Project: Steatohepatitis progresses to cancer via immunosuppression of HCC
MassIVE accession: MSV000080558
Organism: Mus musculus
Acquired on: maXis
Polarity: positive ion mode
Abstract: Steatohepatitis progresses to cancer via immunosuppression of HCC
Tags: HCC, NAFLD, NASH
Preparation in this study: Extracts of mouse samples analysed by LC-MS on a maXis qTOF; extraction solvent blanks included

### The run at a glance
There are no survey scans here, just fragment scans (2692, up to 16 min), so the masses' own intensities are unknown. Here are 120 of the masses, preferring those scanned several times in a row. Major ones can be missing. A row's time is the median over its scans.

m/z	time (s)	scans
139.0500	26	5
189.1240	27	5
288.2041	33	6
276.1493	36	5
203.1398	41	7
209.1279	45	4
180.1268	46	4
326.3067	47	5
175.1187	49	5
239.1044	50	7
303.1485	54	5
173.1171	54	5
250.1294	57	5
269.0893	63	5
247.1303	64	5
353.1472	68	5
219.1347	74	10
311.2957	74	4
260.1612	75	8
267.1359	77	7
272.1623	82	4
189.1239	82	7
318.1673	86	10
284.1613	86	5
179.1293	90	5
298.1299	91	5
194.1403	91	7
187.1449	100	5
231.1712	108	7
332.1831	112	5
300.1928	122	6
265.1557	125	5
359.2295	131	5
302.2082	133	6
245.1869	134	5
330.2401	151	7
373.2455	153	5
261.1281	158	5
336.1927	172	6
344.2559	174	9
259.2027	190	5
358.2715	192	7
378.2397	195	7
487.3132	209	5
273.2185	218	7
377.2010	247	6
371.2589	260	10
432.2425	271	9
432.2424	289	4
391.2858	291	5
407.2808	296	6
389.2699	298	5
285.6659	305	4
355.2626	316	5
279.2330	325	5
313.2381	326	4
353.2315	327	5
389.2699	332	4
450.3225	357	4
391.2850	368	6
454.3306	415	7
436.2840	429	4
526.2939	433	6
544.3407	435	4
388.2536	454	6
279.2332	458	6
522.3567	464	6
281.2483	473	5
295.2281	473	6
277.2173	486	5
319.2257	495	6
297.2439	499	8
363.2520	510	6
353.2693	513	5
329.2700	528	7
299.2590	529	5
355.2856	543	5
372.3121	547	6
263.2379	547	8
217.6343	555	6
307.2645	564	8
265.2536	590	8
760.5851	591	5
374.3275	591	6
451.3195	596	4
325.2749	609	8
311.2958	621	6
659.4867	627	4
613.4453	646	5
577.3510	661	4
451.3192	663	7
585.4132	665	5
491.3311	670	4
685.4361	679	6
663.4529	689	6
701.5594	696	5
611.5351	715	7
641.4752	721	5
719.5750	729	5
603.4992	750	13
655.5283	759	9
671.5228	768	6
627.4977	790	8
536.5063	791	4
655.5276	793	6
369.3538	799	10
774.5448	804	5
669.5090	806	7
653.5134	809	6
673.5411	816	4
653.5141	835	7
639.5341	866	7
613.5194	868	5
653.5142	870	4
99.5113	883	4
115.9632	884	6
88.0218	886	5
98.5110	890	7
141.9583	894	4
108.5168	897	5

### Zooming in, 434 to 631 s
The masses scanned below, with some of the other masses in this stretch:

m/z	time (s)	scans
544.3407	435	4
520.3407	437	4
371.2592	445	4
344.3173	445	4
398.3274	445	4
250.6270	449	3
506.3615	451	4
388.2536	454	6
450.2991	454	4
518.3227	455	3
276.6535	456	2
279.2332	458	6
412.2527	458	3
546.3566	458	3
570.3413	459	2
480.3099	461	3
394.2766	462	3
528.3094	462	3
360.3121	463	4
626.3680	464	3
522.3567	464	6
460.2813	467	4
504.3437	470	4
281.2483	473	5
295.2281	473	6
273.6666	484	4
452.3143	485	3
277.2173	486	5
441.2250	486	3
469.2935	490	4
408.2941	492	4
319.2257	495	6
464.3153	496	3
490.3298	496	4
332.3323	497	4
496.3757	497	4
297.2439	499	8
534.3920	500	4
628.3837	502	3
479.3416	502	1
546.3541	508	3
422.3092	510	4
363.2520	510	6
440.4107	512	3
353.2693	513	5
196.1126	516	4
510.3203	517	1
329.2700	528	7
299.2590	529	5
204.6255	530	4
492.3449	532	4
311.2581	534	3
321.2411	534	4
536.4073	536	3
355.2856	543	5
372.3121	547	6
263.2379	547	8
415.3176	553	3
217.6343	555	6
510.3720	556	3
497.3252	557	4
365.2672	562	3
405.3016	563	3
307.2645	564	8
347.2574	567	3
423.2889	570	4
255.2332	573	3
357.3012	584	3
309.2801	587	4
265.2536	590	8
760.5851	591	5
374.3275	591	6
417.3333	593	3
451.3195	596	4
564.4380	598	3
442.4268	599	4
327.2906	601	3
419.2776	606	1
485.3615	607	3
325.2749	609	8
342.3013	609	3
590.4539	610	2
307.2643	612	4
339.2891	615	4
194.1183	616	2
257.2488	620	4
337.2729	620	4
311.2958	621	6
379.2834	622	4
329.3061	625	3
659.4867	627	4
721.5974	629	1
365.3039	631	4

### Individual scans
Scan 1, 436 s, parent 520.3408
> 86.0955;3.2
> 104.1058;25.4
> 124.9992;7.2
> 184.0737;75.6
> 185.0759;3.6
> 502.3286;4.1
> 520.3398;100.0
Level 3: LPC 18:2 | C26H50NO7P | [M+H]+.
Assigned peaks: 520.3398 = C26H51NO7P+ precursor | 502.3286 = C26H49NO6P+ | 184.0737 = C5H15NO4P+ | 124.9992 = C2H6O4P+ | 104.1058 = C5H14NO+ | 86.0955 = C5H12N+

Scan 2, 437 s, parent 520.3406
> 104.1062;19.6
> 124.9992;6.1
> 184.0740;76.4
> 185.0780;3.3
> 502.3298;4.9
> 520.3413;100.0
[M+H]+ of LPC 18:2, C26H50NO7P (rule-based lipid annotation).
Assigned peaks: 520.3413 = C26H51NO7P+ precursor | 502.3298 = C26H49NO6P+ | 124.9992 = C2H6O4P+ | 104.1062 = C5H14NO+

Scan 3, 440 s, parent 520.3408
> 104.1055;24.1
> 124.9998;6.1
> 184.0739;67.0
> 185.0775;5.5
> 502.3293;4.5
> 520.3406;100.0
Lipid: LPC 18:2 (C26H50NO7P, [M+H]+).
Assigned peaks: 520.3406 = C26H51NO7P+ precursor | 502.3293 = C26H49NO6P+ | 184.0739 = C5H15NO4P+ | 124.9998 = C2H6O4P+

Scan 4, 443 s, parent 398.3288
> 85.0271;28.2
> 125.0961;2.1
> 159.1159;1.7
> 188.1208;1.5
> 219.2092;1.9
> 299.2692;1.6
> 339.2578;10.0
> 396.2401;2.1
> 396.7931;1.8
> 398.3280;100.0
Ion formula C23H44NO4+; adduct and structure open. (p = 0.95).
Assigned peaks: 398.3280 = C23H44NO4+ precursor | 219.2092 = C16H27+ | 159.1159 = C12H15+ | 125.0961 = C8H13O+ | 85.0271 = C4H5O2+

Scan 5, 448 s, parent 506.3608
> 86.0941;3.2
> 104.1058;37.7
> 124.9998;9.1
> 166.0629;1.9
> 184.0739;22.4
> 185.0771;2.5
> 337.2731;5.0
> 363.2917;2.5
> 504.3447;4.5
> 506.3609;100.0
[M+H]+ of LPC O-18:2, C26H52NO6P. (p = 0.91).
Assigned peaks: 506.3609 = C26H53NO6P+ precursor | 337.2731 = C21H37O3+ | 184.0739 = C5H15NO4P+ | 166.0629 = C5H13NO3P+ | 124.9998 = C2H6O4P+ | 104.1058 = C5H14NO+

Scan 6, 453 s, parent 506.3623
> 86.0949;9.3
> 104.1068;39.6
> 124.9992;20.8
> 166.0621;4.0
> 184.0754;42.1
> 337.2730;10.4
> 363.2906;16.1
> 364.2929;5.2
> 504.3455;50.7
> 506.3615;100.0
Ion formula C26H53NO6P+; adduct and structure open. (p = 1.00). Class: Glycerophospholipids.
Assigned peaks: 506.3615 = C26H53NO6P+ precursor | 363.2906 = C23H39O3+ | 337.2730 = C21H37O3+ | 184.0754 = C12H10NO+ | 166.0621 = C5H13NO3P+ | 124.9992 = C2H6O4P+ | 104.1068 = C5H14NO+

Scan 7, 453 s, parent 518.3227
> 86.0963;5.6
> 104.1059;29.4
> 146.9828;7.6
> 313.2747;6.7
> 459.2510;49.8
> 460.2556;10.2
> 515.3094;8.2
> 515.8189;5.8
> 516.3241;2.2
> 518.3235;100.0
A weak lead: LPC 16:0, C24H50NO7P, [M+Na]+.

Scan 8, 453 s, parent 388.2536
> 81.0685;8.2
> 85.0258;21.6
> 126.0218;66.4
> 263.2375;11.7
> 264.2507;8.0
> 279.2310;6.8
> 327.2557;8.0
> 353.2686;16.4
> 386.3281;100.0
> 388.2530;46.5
Tentative composition C20H38NO4S+.

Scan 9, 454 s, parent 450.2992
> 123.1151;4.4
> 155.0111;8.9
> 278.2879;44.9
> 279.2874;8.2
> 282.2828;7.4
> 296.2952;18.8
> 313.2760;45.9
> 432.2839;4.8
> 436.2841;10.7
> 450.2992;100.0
Ion formula C22H45NO6P+; adduct and structure open. A better scan would help confirm this.

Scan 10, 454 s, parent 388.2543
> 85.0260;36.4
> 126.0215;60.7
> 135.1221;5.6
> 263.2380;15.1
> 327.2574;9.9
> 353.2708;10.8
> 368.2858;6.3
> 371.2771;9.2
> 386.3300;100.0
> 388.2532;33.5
Ion formula C20H38NO4S+; adduct and structure open. A better scan would help confirm this. Much of the strong signal is not assigned to this ion.

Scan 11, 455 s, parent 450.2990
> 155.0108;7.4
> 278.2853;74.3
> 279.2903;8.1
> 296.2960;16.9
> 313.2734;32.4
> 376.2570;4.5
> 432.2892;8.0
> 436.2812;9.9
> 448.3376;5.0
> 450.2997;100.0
Likely the lipid LPE O-17:2 (C22H44NO6P, [M+H]+). (p = 0.86).
Assigned peaks: 450.2997 = C22H45NO6P+ precursor | 436.2812 = C21H43NO6P+ | 432.2892 = C22H43NO5P+ | 313.2734 = C19H37O3+ | 296.2960 = C19H38NO+ | 278.2853 = C19H36N+ | 155.0108 = C3H8O5P+

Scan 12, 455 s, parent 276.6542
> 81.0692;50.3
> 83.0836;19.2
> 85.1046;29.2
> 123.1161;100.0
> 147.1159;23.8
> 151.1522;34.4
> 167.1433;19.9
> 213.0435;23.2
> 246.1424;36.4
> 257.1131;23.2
No confident match or formula.

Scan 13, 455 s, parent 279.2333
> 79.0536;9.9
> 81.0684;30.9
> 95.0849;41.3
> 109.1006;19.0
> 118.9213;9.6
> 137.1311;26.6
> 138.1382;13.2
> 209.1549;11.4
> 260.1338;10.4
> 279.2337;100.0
Small ions: 109.1006 C8H13+, 79.0536 C6H7+.

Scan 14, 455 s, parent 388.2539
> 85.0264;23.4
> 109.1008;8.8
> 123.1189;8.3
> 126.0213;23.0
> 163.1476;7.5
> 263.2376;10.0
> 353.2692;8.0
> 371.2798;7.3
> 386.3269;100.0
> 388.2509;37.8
Tentative composition C20H38NO4S+. Much of the strong signal is not assigned to this ion.

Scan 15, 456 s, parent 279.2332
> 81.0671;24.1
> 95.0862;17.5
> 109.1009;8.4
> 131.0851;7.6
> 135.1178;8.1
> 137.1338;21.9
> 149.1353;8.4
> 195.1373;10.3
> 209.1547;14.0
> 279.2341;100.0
Small ions: 109.1009 C8H13+, 95.0862 C7H11+.

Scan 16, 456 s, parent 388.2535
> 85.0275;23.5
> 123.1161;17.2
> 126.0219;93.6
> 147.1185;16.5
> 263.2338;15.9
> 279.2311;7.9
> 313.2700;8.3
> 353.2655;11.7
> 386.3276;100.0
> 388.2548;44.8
Tentative composition C20H38NO4S+.

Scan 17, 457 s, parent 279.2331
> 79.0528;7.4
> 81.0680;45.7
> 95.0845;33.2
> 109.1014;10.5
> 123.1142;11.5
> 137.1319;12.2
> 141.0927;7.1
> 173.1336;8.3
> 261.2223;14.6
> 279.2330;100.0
Ion formula C18H31O2+; adduct and structure open. A better scan would help confirm this.

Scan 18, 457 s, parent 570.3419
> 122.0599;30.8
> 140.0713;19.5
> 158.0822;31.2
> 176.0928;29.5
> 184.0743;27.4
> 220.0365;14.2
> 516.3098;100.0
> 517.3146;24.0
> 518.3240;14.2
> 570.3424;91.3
Precursor loses 3 H2O to 516.3098. Small ions: 140.0713 C7H10NO2+.

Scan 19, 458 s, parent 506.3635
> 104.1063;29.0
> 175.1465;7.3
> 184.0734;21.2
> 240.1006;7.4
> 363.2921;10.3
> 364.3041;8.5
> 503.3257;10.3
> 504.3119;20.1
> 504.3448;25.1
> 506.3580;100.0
Tentative composition C26H53NO6P+.

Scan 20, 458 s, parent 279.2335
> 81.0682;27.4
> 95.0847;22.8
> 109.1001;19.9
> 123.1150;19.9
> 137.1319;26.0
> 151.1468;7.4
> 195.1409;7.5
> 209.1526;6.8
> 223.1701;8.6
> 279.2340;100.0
Precursor loses C4H8 to 223.1701.

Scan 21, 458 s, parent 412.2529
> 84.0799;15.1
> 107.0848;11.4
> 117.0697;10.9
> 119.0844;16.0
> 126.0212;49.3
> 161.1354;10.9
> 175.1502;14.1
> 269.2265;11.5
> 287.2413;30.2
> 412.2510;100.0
A weak lead: FA 20:4 amide of taurine, C22H37NO4S, [M+H]+. (p = 0.71).
Assigned peaks: 412.2510 = C22H38NO4S+ precursor | 287.2413 = C17H35OS+ | 269.2265 = C20H29+ | 175.1502 = C10H23S+ | 161.1354 = C9H21S+ | 126.0212 = C2H8NO3S+ | 119.0844 = C9H11+ | 117.0697 = C9H9+ | 107.0848 = C8H11+ | 84.0799 = C5H10N+

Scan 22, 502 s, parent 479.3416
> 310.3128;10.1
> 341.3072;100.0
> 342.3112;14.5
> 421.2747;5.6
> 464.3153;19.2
Tentative composition C28H47O6+. A better scan would help confirm this.

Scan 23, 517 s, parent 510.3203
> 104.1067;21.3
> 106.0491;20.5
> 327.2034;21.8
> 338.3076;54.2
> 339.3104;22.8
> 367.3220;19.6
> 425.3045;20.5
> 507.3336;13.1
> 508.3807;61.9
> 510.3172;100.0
Tentative composition C24H49NO8P+. (p = 0.83).
Assigned peaks: 510.3172 = C24H49NO8P+ precursor | 367.3220 = C23H43O3+ | 327.2034 = C17H29NO5+• | 106.0491 = C3H8NO3+ | 104.1067 = C5H14NO+

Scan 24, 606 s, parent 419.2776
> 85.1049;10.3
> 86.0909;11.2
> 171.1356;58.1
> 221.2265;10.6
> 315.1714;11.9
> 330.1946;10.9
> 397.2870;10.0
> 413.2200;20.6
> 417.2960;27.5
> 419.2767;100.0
Unassigned.

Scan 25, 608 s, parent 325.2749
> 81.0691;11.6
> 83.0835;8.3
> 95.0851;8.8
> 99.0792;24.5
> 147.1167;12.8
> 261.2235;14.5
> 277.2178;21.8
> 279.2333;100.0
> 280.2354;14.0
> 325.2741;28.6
Ion formula C20H37O3+; adduct and structure open. A better scan would help confirm this.

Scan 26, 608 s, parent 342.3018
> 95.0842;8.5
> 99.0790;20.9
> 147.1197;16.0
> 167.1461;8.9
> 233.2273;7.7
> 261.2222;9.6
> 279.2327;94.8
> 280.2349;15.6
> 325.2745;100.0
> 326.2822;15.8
A weak lead: FA 18:2;O ethyl ester, C20H36O3, [M+NH4]+. (p = 0.58).
Assigned peaks: 325.2745 = C20H37O3+ | 279.2327 = C18H31O2+ | 261.2222 = C18H29O+ | 233.2273 = C17H29+ | 95.0842 = C7H11+

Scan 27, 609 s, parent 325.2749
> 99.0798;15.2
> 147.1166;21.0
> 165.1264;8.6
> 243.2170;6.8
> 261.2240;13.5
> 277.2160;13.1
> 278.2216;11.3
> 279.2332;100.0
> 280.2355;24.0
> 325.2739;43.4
Comes out with scan 26, and together they fit one molecule, C20H36O3, as [M+NH4]+ there and [M+H]+ here. The ion is then C20H37O3+.
Assigned peaks: 279.2332 = C18H31O2+ | 278.2216 = C18H30O2+• | 277.2160 = C18H29O2+ | 165.1264 = C11H17O+ | 147.1166 = C11H15+ | 99.0798 = C6H11O+

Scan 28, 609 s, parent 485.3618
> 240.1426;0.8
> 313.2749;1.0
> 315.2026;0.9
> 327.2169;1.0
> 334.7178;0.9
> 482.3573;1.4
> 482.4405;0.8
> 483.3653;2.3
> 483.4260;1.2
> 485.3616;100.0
Tentative composition C29H50NaO4+. This ion alone may not settle the call.

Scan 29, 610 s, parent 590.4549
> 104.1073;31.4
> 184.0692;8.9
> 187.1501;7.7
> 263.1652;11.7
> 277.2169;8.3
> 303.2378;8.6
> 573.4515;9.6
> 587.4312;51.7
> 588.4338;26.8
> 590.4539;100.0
Tentative composition C32H65NO6P+.

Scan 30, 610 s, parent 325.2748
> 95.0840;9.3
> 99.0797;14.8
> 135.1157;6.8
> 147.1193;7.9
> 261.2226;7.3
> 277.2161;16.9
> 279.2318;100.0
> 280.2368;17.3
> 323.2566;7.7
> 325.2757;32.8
Elutes with scan 26, and the two masses fit one molecule, C20H36O3, as [M+NH4]+ there and [M+H]+ here. A weak lead: FA 18:2;O ethyl ester, C20H36O3, [M+H]+. (p = 0.53).
Assigned peaks: 325.2757 = C20H37O3+ precursor | 279.2318 = C18H31O2+ | 277.2161 = C18H29O2+ | 261.2226 = C18H29O+ | 135.1157 = C10H15+ | 99.0797 = C6H11O+

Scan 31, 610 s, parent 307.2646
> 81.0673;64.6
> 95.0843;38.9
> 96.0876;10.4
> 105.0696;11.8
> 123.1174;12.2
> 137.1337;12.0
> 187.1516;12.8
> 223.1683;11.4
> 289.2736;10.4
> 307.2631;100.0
Ion formula C20H35O2+; adduct and structure open.

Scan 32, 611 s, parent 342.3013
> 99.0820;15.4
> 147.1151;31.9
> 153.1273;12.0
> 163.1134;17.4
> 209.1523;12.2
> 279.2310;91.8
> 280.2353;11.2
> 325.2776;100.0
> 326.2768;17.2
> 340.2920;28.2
Ion formula C20H40NO3+; adduct and structure open.

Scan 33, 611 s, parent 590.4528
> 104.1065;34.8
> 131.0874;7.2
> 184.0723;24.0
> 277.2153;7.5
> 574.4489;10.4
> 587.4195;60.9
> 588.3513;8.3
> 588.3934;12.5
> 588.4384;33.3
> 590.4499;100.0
Small ions: 104.1065 C5H14NO+.

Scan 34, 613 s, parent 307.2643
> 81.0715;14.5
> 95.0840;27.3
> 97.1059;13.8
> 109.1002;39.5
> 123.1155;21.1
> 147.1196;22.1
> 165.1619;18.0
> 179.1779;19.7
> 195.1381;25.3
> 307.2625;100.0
Ion formula C20H35O2+; adduct and structure open.

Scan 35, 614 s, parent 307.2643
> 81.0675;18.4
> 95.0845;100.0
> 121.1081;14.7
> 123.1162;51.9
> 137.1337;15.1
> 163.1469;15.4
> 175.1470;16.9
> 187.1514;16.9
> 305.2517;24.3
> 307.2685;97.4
Ranked ion formulas (unconfirmed): C20H35O2+ 0.72. Top candidate: [M+H]+ of C20H34O2. If C20H35O2+: fragment formulas: 175.1470 C13H19+, 163.1469 C12H19+, 123.1162 C9H15+, 95.0845 C7H11+.

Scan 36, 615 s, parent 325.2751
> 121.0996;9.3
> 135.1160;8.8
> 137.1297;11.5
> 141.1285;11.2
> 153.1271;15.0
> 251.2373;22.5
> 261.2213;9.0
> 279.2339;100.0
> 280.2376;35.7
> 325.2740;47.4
Appears at about the same time as scan 26, and the two masses fit one molecule, C20H36O3, as [M+NH4]+ there and [M+H]+ here. So this ion is probably C20H37O3+.

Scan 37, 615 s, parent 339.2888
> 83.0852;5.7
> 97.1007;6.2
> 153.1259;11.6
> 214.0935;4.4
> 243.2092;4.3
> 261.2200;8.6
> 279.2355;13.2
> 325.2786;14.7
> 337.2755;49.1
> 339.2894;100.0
Tentative composition C21H39O3+.

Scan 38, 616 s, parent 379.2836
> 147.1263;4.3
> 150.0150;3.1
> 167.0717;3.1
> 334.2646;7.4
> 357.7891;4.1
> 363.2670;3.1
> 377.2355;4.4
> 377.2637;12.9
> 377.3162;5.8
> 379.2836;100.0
Ion formula C21H40NaO4+; adduct and structure open. A better scan would help confirm this.

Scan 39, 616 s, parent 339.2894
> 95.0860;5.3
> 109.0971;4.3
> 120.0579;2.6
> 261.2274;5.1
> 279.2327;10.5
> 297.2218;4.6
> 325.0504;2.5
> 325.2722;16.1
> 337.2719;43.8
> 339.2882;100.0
Ion C21H39O3+, likely [M+H]+ of C21H38O3; structure open.

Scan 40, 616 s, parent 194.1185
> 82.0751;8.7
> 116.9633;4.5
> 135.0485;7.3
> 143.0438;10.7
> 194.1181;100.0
Tentative composition C11H16NO2+. A better scan would help confirm this.

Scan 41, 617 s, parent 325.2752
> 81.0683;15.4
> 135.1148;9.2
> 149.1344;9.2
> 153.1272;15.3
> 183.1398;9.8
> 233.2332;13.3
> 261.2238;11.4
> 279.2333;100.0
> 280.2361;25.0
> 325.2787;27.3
Comes out with scan 26, and together they fit one molecule, C20H36O3, as [M+NH4]+ there and [M+H]+ here. The ion is then C20H37O3+.
Assigned peaks: 279.2333 = C18H31O2+ | 153.1272 = C10H17O+

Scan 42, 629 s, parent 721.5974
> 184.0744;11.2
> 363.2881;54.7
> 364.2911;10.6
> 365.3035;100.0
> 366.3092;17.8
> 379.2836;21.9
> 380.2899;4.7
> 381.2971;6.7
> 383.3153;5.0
Tentative composition C42H82NaO7+. This ion alone may not settle the call. (p = 0.59).
Assigned peaks: 383.3153 = C23H43O4+

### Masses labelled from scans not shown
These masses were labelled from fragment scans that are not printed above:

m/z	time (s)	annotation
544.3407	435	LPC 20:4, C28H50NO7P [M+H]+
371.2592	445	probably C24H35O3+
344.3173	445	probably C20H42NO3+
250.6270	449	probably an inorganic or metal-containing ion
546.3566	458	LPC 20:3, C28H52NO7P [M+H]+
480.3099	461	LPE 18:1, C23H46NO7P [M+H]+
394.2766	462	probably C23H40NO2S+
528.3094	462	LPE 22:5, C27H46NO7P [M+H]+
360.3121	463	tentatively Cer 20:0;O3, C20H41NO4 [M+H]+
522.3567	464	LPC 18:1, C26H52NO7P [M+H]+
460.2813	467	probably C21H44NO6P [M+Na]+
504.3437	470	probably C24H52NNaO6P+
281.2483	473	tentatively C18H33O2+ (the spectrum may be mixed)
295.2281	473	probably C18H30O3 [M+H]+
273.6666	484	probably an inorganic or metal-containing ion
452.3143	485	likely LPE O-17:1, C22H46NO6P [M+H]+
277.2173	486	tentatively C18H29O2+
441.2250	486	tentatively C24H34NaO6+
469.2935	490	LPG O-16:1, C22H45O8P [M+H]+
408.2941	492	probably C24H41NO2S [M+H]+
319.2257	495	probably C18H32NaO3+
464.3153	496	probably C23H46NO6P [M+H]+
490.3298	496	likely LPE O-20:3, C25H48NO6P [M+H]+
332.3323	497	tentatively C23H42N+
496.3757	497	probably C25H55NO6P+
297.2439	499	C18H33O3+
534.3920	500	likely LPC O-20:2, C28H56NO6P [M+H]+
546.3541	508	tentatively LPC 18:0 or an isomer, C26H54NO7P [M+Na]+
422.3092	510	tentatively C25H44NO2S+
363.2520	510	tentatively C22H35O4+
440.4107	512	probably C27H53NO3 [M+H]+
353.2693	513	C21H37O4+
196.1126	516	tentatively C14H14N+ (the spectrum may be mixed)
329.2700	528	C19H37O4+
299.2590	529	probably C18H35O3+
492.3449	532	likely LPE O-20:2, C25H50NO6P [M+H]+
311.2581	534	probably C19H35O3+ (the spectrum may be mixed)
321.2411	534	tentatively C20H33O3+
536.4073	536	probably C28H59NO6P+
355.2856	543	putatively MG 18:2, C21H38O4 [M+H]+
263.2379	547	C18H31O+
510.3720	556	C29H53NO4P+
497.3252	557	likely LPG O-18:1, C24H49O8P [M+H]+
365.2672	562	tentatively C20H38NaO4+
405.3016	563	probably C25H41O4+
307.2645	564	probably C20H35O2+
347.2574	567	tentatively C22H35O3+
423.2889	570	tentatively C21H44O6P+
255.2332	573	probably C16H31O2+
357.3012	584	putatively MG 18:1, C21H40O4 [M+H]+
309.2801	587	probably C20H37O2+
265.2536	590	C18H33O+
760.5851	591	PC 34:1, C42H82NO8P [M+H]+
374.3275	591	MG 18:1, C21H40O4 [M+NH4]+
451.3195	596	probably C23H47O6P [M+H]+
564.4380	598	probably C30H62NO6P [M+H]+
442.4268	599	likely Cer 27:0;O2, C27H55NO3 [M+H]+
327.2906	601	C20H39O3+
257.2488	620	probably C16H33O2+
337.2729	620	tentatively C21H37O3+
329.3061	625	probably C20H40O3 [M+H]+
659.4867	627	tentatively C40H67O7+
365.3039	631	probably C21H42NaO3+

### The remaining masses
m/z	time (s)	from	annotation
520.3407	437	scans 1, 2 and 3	LPC 18:2, C26H50NO7P [M+H]+
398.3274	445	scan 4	C23H44NO4+
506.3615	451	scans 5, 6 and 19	LPC O-18:2, C26H52NO6P [M+H]+
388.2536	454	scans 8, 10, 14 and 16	tentatively C20H38NO4S+
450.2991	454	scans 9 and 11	likely LPE O-17:2, C22H44NO6P [M+H]+
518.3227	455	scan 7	tentatively LPC 16:0, C24H50NO7P [M+Na]+
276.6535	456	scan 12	not assigned
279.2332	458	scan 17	probably C18H31O2+
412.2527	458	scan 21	tentatively FA 20:4 amide of taurine, C22H37NO4S [M+H]+
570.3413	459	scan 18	not assigned
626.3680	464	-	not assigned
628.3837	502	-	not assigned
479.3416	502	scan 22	tentatively C28H47O6+
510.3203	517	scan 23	tentatively C24H49NO8P+
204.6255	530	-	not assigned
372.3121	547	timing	probably [M+NH4]+ of the molecule that gives 355.2856 (putatively MG 18:2)
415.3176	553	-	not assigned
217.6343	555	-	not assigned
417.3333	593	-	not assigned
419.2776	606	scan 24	not assigned
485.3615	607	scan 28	tentatively C29H50NaO4+
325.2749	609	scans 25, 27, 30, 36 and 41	tentatively FA 18:2;O ethyl ester, C20H36O3 [M+H]+
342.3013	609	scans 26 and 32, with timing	probably [M+NH4]+ of the molecule that gives 325.2749 (tentatively FA 18:2;O ethyl ester)
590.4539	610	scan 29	tentatively C32H65NO6P+
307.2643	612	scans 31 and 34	probably C20H35O2+
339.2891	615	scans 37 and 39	probably C21H38O3 [M+H]+
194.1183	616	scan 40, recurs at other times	tentatively C11H16NO2+ (perhaps background, or a peak's tail)
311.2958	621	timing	probably [M+H-H2O]+ of the molecule that gives 329.3061 (C20H40O3)
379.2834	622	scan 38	probably C21H40NaO4+
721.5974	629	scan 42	tentatively C42H82NaO7+

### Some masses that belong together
- At 543 s, 2 masses probably come from one molecule, putatively MG 18:2 (C21H38O4): 355.2856 [M+H]+ and 372.3121 [M+NH4]+.
- At 609 s, 2 masses probably come from one molecule, tentatively FA 18:2;O ethyl ester (C20H36O3): 325.2749 [M+H]+ and 342.3013 [M+NH4]+.
- At 625 s, 2 masses probably come from one molecule, C20H40O3: 329.3061 [M+H]+ and 311.2958 [M+H-H2O]+.